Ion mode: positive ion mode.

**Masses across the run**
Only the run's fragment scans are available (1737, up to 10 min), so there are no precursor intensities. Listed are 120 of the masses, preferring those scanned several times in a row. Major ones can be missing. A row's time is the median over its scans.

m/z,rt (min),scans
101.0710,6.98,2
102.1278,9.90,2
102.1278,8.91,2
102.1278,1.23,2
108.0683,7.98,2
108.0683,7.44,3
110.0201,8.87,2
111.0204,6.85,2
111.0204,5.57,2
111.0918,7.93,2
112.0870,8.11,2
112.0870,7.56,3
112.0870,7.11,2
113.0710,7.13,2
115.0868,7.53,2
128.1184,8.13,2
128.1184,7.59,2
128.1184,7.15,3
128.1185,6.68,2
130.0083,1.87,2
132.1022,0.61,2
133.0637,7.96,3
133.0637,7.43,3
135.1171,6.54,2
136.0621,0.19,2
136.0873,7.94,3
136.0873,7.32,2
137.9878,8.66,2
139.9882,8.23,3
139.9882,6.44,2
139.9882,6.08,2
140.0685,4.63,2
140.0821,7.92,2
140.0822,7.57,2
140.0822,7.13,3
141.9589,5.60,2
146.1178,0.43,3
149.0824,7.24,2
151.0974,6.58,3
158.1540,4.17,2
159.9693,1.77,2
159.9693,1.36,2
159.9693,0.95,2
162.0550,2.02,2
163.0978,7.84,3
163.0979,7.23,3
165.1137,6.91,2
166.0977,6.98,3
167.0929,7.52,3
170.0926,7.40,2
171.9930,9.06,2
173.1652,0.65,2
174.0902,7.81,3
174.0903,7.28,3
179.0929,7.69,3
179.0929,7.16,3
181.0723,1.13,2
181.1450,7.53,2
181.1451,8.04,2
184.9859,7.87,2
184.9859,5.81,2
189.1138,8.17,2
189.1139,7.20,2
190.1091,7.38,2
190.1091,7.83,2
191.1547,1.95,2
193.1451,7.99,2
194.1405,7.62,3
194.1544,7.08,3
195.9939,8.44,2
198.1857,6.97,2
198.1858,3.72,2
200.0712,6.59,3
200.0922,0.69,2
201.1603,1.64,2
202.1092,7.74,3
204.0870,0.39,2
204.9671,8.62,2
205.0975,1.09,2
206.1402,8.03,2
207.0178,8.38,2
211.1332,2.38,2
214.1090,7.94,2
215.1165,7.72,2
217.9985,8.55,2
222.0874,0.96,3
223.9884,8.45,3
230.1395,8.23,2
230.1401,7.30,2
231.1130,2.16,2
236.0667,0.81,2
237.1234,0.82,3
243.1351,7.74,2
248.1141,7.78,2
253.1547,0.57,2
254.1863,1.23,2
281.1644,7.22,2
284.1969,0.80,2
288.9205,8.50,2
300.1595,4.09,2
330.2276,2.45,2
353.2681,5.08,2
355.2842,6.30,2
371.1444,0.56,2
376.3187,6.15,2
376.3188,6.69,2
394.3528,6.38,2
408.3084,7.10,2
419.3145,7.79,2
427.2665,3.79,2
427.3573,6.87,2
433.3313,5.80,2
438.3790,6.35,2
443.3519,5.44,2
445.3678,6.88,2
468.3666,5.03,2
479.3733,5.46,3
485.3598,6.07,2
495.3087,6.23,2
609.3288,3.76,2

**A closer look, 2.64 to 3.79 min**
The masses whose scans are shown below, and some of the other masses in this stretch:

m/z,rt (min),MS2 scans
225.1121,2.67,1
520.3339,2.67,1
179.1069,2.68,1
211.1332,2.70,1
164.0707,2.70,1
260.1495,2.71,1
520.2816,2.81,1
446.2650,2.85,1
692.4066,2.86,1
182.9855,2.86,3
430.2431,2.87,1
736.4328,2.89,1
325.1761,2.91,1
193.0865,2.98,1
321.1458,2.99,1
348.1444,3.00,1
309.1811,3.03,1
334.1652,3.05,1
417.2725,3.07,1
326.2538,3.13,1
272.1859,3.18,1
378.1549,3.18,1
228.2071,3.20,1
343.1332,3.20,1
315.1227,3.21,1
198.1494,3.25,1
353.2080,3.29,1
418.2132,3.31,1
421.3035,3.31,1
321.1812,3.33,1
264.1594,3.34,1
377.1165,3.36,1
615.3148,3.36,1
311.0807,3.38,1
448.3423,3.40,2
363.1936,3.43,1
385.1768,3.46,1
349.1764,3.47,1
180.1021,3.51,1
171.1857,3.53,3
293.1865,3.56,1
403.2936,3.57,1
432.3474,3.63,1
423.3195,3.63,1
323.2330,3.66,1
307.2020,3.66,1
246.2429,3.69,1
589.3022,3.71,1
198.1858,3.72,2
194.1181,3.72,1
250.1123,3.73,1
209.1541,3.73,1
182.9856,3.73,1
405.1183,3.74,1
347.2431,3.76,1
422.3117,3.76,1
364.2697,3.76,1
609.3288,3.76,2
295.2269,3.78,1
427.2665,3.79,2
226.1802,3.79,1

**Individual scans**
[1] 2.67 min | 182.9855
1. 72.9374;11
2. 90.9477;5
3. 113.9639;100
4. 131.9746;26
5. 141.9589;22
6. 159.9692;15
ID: Likely inorganic or metal-containing ion. (p = 0.80)

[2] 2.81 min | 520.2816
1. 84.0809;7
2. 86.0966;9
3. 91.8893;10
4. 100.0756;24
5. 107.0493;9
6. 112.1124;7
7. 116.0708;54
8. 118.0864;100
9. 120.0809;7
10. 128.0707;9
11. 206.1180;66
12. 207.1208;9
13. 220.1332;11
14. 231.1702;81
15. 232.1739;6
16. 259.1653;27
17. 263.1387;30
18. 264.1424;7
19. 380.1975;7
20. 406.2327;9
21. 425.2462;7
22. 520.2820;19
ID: By mass alone: 128.0707 C6H10NO2+, 120.0809 C8H10N+, 118.0864 C5H12NO2+, 116.0708 C5H10NO2+, 112.1124 C7H14N+, 107.0493 C7H7O+, 100.0756 C5H10NO+, 86.0966 C5H12N+, 84.0809 C5H10N+.

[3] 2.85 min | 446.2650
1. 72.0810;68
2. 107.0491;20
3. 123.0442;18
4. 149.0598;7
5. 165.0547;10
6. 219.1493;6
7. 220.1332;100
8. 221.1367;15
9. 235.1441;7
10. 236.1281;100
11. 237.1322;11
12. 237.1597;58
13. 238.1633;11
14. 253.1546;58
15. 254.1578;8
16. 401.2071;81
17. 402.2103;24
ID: Tentative composition C24H36N3O5+. (p = 0.83).
Fragment ions:
401.2071: C22H29N2O5+ loss of C2H7N
253.1546: C13H21N2O3+ loss of C11H15NO2
237.1597: C13H21N2O2+
236.1281: C13H18NO3+
235.1441: C13H19N2O2+
220.1332: C13H18NO2+
219.1493: C13H19N2O+
165.0547: C9H9O3+
149.0598: C9H9O2+
123.0442: C7H7O2+
107.0491: C7H7O+
72.0810: C4H10N+

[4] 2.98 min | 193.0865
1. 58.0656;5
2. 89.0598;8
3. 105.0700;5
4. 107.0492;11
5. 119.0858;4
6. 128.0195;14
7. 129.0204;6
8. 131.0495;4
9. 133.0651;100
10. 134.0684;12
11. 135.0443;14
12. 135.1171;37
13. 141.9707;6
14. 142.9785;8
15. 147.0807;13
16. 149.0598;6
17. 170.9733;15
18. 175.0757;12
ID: Tentative composition C11H13O3+. (p = 0.80).
Fragment ions:
175.0757: C11H11O2+ loss of H2O
149.0598: C9H9O2+ loss of C2H4O
147.0807: C10H11O+ loss of CH2O2
135.0443: C8H7O2+ loss of C3H6O
133.0651: C9H9O+ loss of C2H4O2
131.0495: C9H7O+ loss of C2H6O2
119.0858: C9H11+ loss of C2H2O3
107.0492: C7H7O+ loss of C4H6O2
105.0700: C8H9+ loss of C3H4O3

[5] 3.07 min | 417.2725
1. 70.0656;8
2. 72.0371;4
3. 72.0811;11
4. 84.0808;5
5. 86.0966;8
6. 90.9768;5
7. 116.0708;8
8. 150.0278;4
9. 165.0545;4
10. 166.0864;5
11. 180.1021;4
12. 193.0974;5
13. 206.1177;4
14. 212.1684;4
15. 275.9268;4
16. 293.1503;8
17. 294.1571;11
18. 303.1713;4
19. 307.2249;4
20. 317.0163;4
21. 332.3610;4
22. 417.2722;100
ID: Ion formula C22H38N2NaO4+; adduct and structure open. Another ion of the same compound would help confirm this. (p = 0.91).
Fragment ions:
417.2722: C22H38N2NaO4+ precursor
307.2249: C17H32NaO3+ loss of C5H6N2O
206.1177: C12H16NO2+
193.0974: C10H13N2O2+
180.1021: C10H14NO2+
166.0864: C9H12NO2+
165.0545: C9H9O3+
116.0708: C5H10NO2+
86.0966: C5H12N+
84.0808: C5H10N+
72.0811: C4H10N+
70.0656: C4H8N+

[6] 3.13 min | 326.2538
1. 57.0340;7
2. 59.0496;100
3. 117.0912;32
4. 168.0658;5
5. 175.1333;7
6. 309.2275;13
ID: [M+NH4]+ of C15H32O6; best candidate, uncertain: PPG (5), CC(O)COC(C)COC(C)COC(C)COC(C)CO. (p = 0.69). Class: Organooxygen compounds.
Candidates for C15H32O6 [M+NH4]+, with the chance of each:
PPG (5), CC(O)COC(C)COC(C)COC(C)COC(C)CO (0.69)
OCCCOCCCOCCCOCCCOCCCO (0.09)
CC(O)COCC(C)OC(C)COCC(C)OC(C)CO (0.03)
none of these (0.19)
Fragment ions:
309.2275: C15H33O6+ loss of NH3
175.1333: C9H19O3+
117.0912: C6H13O2+
59.0496: C3H7O+
57.0340: C3H5O+

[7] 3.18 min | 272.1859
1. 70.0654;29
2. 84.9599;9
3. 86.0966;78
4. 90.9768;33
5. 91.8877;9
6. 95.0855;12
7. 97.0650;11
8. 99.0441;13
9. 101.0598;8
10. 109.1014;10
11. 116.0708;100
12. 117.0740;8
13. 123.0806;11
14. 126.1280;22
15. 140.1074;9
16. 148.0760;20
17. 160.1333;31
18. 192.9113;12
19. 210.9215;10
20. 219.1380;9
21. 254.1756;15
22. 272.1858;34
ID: Ion C14H26NO4+, likely [M+H]+ of C14H25NO4; structure open. (p = 0.82). Class: Carboxylic acids and derivatives.
Fragment ions:
272.1858: C14H26NO4+ precursor
254.1756: C14H24NO3+ loss of H2O
219.1380: C14H19O2+ loss of 2 H2O + NH3
160.1333: C8H18NO2+ loss of C6H8O2
148.0760: C9H10NO+
140.1074: C8H14NO+ loss of C6H12O3
126.1280: C8H16N+ loss of C6H10O4
123.0806: C8H11O+ loss of C6H15NO3
116.0708: C5H10NO2+ loss of C9H16O2
109.1014: C8H13+ loss of C6H13NO4
101.0598: C5H9O2+ loss of C9H17NO2
99.0441: C5H7O2+ loss of C9H19NO2
97.0650: C6H9O+ loss of C8H17NO3
95.0855: C7H11+ loss of C7H15NO4
86.0966: C5H12N+ loss of C9H14O4
70.0654: C4H8N+

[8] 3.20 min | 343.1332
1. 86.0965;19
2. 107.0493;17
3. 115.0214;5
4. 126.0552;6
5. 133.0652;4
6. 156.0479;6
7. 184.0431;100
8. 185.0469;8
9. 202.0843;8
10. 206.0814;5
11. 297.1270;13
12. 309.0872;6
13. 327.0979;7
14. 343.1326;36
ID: Tentative composition C15H23N2O5S+. (p = 0.66).
Fragment ions:
343.1326: C15H23N2O5S+ precursor
297.1270: C14H21N2O3S+ loss of CH2O2
206.0814: C11H12NO3+ loss of C4H11NO2S
184.0431: C8H10NO2S+ loss of C7H13NO3
156.0479: C7H10NOS+ loss of C8H13NO4
133.0652: C9H9O+
126.0552: C6H8NO2+
115.0214: C5H7OS+
107.0493: C7H7O+
86.0965: C5H12N+

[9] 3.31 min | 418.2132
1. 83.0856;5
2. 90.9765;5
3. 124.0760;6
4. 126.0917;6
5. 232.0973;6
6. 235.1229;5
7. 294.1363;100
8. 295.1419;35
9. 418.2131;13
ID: By mass alone: 126.0917 C7H12NO+, 124.0760 C7H10NO+.

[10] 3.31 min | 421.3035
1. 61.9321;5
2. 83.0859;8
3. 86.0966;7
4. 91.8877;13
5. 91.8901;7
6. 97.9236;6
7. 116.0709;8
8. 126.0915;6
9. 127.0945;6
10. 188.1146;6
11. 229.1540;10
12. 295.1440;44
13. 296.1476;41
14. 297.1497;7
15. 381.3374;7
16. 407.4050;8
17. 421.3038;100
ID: Ion formula C22H42N2NaO4+; adduct and structure open. Another ion of the same compound would help confirm this.

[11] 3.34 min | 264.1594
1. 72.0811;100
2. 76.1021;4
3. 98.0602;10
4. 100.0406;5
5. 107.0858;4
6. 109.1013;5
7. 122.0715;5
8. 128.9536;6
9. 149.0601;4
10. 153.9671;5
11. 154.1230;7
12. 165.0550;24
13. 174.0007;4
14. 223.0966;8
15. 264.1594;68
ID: Ion C15H22NO3+, likely [M+H]+ of C15H21NO3; structure open. (p = 0.87).
Candidates for C15H21NO3 [M+H]+, with the chance of each:
5-(3,4-dihydroxyphenyl)-1-pyrrolidin-1-ylpentan-1-one, O=C(CCCCc1ccc(O)c(O)c1)N1CCCC1 (in silico) (0.19)
none of these (0.81)
Fragment ions:
264.1594: C15H22NO3+ precursor
165.0550: C9H9O3+ loss of C6H13N
154.1230: C9H16NO+ loss of C6H6O2
149.0601: C9H9O2+ loss of C6H13NO
109.1013: C8H13+ loss of C7H9NO3
107.0858: C8H11+ loss of C7H11NO3
98.0602: C5H8NO+ loss of C10H14O2
72.0811: C4H10N+ loss of C11H12O3

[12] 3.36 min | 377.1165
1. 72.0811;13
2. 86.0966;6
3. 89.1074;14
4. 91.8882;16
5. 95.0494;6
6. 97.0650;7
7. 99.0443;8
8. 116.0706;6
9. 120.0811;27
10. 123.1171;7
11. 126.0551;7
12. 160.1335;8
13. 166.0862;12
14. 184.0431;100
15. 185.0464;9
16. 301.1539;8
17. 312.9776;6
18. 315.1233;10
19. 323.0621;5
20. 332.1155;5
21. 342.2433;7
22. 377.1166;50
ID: Tentative formulas, best first: C18H21N2O5S+, score 0.63. If right, neutral C18H20N2O5S, [M+H]+. Under C18H21N2O5S+: peaks explained: 315.1233 C18H19O5+, 184.0431 C8H10NO2S+, 166.0862 C9H12NO2+, 126.0551 C6H8NO2+, 123.1171 C9H15+, 120.0811 C8H10N+, 116.0706 C5H10NO2+, 99.0443 C5H7O2+, 97.0650 C6H9O+, 95.0494 C6H7O+, 89.1074 C4H13N2+, 86.0966 C5H12N+, 72.0811 C4H10N+.

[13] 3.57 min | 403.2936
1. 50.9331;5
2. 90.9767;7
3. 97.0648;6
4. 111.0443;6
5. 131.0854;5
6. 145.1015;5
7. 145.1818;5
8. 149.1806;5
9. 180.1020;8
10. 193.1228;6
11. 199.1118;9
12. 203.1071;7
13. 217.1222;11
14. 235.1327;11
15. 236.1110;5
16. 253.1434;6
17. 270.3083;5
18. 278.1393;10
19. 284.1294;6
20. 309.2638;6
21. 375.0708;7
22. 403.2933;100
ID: Ion C22H40N2NaO3+, likely [M+Na]+ of C22H40N2O3; structure open. Another ion of the same compound would help confirm this. (p = 0.76).
Fragment ions:
403.2933: C22H40N2NaO3+ precursor
235.1327: C14H19O3+
217.1222: C14H17O2+
203.1071: C13H15O2+
199.1118: C14H15O+
193.1228: C12H17O2+
180.1020: C10H14NO2+
145.1015: C11H13+
131.0854: C10H11+
111.0443: C6H7O2+
97.0648: C6H9O+

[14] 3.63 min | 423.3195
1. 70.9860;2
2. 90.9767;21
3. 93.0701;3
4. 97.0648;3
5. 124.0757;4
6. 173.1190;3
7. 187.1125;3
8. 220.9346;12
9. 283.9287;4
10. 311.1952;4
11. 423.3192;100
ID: Ion formula C22H44N2NaO4+; adduct and structure open. Another ion of the same compound would help confirm this.

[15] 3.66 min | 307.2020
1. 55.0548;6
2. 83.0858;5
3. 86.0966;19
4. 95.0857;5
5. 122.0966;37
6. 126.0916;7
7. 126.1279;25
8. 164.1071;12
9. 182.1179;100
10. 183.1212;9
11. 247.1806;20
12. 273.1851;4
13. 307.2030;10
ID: Tentative composition C17H27N2O3+. (p = 0.60).
Fragment ions:
307.2030: C17H27N2O3+ precursor
247.1806: C15H23N2O+ loss of C2H4O2
182.1179: C10H16NO2+ loss of C7H11NO
164.1071: C10H14NO+ loss of C7H13NO2
126.1279: C8H16N+ loss of C9H11NO3
126.0916: C7H12NO+ loss of C10H15NO2
122.0966: C8H12N+ loss of C9H15NO3
95.0857: C7H11+
86.0966: C5H12N+
83.0858: C6H11+
55.0548: C4H7+

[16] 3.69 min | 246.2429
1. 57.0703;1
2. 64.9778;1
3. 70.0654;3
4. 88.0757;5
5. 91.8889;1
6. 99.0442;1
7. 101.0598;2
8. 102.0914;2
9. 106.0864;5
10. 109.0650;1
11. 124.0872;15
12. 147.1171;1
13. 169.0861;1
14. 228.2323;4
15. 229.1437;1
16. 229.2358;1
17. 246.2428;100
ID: Ion formula C14H32NO2+; adduct and structure open. (p = 1.00). Class: Fatty Acyls.
Fragment ions:
246.2428: C14H32NO2+ precursor
228.2323: C14H30NO+ loss of H2O
101.0598: C5H9O2+
57.0703: C4H9+ loss of C10H23NO2

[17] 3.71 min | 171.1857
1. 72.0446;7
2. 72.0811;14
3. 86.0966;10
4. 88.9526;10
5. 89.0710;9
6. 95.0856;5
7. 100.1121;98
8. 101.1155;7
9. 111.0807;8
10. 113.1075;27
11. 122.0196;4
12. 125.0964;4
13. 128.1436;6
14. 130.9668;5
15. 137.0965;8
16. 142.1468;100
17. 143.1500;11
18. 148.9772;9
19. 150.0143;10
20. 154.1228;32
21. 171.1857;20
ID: Ion C10H23N2+, likely [M+H]+ of C10H22N2; structure open. (p = 0.86).
Candidates for C10H22N2 [M+H]+, with the chance of each:
N,N,N',N'-tetraethylethene-1,2-diamine, CCN(C=CN(CC)CC)CC (0.15)
none of these (0.85)
Fragment ions:
171.1857: C10H23N2+ precursor
128.1436: C8H18N+ loss of C2H5N
113.1075: C6H13N2+ loss of C4H10
100.1121: C6H14N+ loss of C4H9N
86.0966: C5H12N+ loss of C5H11N
72.0811: C4H10N+ loss of C6H13N

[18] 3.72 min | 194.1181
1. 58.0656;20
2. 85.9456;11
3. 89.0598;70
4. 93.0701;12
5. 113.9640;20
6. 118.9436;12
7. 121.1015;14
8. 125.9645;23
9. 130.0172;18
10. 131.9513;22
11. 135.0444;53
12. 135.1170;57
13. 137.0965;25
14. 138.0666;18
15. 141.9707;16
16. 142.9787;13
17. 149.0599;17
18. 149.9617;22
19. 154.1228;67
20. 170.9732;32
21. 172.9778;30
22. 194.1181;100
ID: Tentative composition C11H16NO2+. A better scan would help confirm this. (p = 0.79).
Fragment ions:
194.1181: C11H16NO2+ precursor
149.0599: C9H9O2+ loss of C2H7N
137.0965: C9H13O+ loss of C2H3NO
135.1170: C10H15+ loss of CHNO2
135.0444: C8H7O2+ loss of C3H9N
121.1015: C9H13+ loss of C2H3NO2
93.0701: C7H9+ loss of C4H7NO2
58.0656: C3H8N+ loss of C8H8O2

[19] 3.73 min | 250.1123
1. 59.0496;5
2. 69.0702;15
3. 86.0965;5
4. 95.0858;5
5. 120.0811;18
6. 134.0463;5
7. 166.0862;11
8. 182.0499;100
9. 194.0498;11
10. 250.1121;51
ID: [M+H]+ of C11H15N5S; best candidate, uncertain: N-(3-methylbut-2-enyl)-2-methylsulfanyl-7H-purin-6-amine, CSc1nc(NCC=C(C)C)c2[nH]cnc2n1. (p = 0.59).
Candidates for C11H15N5S [M+H]+, with the chance of each:
N-(3-methylbut-2-enyl)-2-methylsulfanyl-7H-purin-6-amine, CSc1nc(NCC=C(C)C)c2[nH]cnc2n1 (0.59)
none of these (0.41)
Fragment ions:
250.1121: C11H16N5S+ precursor
194.0498: C7H8N5S+ loss of C4H8
182.0499: C6H8N5S+ loss of C5H8
134.0463: C5H4N5+ loss of C6H12S
120.0811: C8H10N+ loss of C3H6N4S
95.0858: C7H11+ loss of C4H5N5S
86.0965: C5H12N+ loss of C6H4N4S
69.0702: C5H9+ loss of C6H7N5S

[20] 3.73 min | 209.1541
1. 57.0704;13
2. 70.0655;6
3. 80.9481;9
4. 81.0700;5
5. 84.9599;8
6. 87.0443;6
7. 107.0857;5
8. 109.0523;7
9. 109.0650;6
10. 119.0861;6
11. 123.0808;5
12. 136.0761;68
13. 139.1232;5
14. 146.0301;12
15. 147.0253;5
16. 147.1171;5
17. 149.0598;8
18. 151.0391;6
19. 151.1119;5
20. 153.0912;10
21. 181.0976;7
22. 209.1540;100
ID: Ion C13H21O2+, likely [M+H]+ of C13H20O2; structure open.

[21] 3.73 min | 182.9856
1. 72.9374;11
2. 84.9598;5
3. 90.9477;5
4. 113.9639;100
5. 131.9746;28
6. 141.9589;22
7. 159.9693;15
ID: Likely inorganic or metal-containing ion. (p = 0.80)

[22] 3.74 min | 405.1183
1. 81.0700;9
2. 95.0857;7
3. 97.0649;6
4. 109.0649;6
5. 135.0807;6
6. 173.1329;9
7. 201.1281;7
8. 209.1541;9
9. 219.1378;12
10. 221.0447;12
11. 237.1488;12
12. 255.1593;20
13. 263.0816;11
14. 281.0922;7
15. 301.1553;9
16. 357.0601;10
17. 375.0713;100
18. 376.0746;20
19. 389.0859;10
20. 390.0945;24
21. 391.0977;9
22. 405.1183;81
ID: Tentative composition C20H21O9+. (p = 0.88). Class: Flavonoids.
Fragment ions:
405.1183: C20H21O9+ precursor
390.0945: C19H18O9+•
375.0713: C18H15O9+ loss of C2H6
357.0601: C18H13O8+
221.0447: C11H9O5+ loss of C9H12O4
201.1281: C14H17O+
173.1329: C13H17+
135.0807: C9H11O+
109.0649: C7H9O+
97.0649: C6H9O+
95.0857: C7H11+
81.0700: C6H9+

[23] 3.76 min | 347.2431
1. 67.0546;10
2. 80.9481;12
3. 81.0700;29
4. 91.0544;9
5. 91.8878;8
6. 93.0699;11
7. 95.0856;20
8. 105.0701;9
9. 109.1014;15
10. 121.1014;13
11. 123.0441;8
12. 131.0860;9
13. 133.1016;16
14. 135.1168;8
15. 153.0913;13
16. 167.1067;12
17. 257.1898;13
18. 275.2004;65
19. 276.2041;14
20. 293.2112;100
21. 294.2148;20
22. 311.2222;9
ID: Ion C18H35O6+, likely [M+H]+ of C18H34O6; structure open. (p = 0.96). Class: Fatty Acyls.
Fragment ions:
311.2222: C18H31O4+ loss of 2 H2O
293.2112: C18H29O3+ loss of 3 H2O
275.2004: C18H27O2+
257.1898: C18H25O+
167.1067: C10H15O2+
153.0913: C9H13O2+
135.1168: C10H15+
133.1016: C10H13+
131.0860: C10H11+
123.0441: C7H7O2+
121.1014: C9H13+
109.1014: C8H13+
105.0701: C8H9+
95.0856: C7H11+
93.0699: C7H9+
91.0544: C7H7+
81.0700: C6H9+
67.0546: C5H7+

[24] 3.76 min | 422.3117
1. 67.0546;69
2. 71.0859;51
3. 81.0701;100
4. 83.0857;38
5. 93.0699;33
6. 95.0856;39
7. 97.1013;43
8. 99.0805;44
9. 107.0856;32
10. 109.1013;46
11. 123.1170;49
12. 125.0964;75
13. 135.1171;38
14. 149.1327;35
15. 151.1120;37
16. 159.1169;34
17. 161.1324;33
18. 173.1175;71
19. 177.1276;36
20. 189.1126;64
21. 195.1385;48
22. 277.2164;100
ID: Likely the lipid MG 18:1;O3 (C21H40O7, [M+NH4]+). (p = 0.84).
Fragment ions:
277.2164: C18H29O2+
195.1385: C12H19O2+
189.1126: C9H17O4+
177.1276: C12H17O+
173.1175: C9H17O3+
161.1324: C12H17+
159.1169: C12H15+
151.1120: C10H15O+
149.1327: C11H17+
135.1171: C10H15+
125.0964: C8H13O+
123.1170: C9H15+
109.1013: C8H13+
107.0856: C8H11+
99.0805: C6H11O+
97.1013: C7H13+
95.0856: C7H11+
93.0699: C7H9+
83.0857: C6H11+
81.0701: C6H9+
71.0859: C5H11+
67.0546: C5H7+

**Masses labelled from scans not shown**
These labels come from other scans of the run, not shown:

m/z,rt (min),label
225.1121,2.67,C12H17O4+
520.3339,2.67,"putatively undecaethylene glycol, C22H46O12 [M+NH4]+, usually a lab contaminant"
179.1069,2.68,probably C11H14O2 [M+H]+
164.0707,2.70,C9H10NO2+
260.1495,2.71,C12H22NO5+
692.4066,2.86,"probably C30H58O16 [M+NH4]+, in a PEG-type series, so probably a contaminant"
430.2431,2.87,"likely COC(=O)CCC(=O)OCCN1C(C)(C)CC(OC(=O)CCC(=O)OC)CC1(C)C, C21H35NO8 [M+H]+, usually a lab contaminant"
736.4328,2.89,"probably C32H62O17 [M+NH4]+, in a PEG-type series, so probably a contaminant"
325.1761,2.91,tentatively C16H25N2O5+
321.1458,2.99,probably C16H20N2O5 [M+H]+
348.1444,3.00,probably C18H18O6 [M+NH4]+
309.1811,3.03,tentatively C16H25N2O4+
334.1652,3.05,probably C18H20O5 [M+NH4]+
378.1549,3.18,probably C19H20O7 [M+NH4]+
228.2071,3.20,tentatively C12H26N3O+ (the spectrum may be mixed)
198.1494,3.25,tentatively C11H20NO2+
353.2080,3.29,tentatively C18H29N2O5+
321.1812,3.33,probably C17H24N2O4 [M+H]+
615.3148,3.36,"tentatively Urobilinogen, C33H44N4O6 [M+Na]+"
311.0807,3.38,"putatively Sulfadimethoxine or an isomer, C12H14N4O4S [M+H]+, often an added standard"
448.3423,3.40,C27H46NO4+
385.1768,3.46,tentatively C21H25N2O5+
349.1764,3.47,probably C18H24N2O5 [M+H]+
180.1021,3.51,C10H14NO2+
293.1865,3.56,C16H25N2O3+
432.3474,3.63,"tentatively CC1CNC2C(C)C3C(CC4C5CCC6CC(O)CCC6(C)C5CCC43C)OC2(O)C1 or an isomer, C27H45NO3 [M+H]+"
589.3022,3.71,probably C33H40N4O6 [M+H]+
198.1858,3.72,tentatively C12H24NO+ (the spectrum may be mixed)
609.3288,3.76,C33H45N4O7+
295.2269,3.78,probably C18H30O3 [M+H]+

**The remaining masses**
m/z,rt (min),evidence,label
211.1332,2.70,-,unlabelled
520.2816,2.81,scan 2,unlabelled
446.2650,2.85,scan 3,tentatively C24H36N3O5+
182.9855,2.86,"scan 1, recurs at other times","probably an inorganic or metal-containing ion (perhaps background, or a peak's tail)"
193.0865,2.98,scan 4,tentatively C11H13O3+
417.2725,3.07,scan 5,probably C22H38N2NaO4+
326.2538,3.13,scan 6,"tentatively PPG (5), C15H32O6 [M+NH4]+, usually a lab contaminant"
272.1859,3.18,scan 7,probably C14H25NO4 [M+H]+
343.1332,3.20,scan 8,tentatively C15H23N2O5S+
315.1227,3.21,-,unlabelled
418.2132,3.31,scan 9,unlabelled
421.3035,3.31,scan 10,probably C22H42N2NaO4+
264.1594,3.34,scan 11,probably C15H21NO3 [M+H]+
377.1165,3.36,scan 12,unlabelled
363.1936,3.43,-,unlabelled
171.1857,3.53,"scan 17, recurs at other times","probably C10H22N2 [M+H]+ (perhaps background, or a peak's tail)"
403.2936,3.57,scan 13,probably C22H40N2O3 [M+Na]+
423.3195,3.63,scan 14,probably C22H44N2NaO4+
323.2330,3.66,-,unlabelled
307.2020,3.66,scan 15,tentatively C17H27N2O3+
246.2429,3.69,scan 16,C14H32NO2+
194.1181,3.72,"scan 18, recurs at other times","tentatively C11H16NO2+ (perhaps background, or a peak's tail)"
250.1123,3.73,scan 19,"tentatively N-(3-methylbut-2-enyl)-2-methylsulfanyl-7H-purin-6-amine, C11H15N5S [M+H]+"
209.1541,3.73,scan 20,probably C13H20O2 [M+H]+
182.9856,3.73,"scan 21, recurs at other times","probably an inorganic or metal-containing ion (perhaps background, or a peak's tail)"
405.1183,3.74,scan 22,tentatively C20H21O9+
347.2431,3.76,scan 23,probably C18H34O6 [M+H]+
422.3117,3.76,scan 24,"likely MG 18:1;O3, C21H40O7 [M+NH4]+"
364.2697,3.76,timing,probably [M+NH4]+ of the molecule that gives 347.2431 (C18H34O6)
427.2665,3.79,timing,probably [M+Na]+ of the molecule that gives 422.3117 (likely MG 18:1;O3)
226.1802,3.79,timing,probably [M+NH4]+ of the molecule that gives 209.1541 (C13H20O2)

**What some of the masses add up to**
- At 3.73 min, 2 masses probably come from one molecule, C13H20O2: 209.1541 [M+H]+ and 226.1802 [M+NH4]+.
- At 3.76 min, 2 masses probably come from one molecule, C18H34O6: 347.2431 [M+H]+ and 364.2697 [M+NH4]+.
- At 3.76 min, 2 masses probably come from one molecule, likely MG 18:1;O3 (C21H40O7): 422.3117 [M+NH4]+ and 427.2665 [M+Na]+.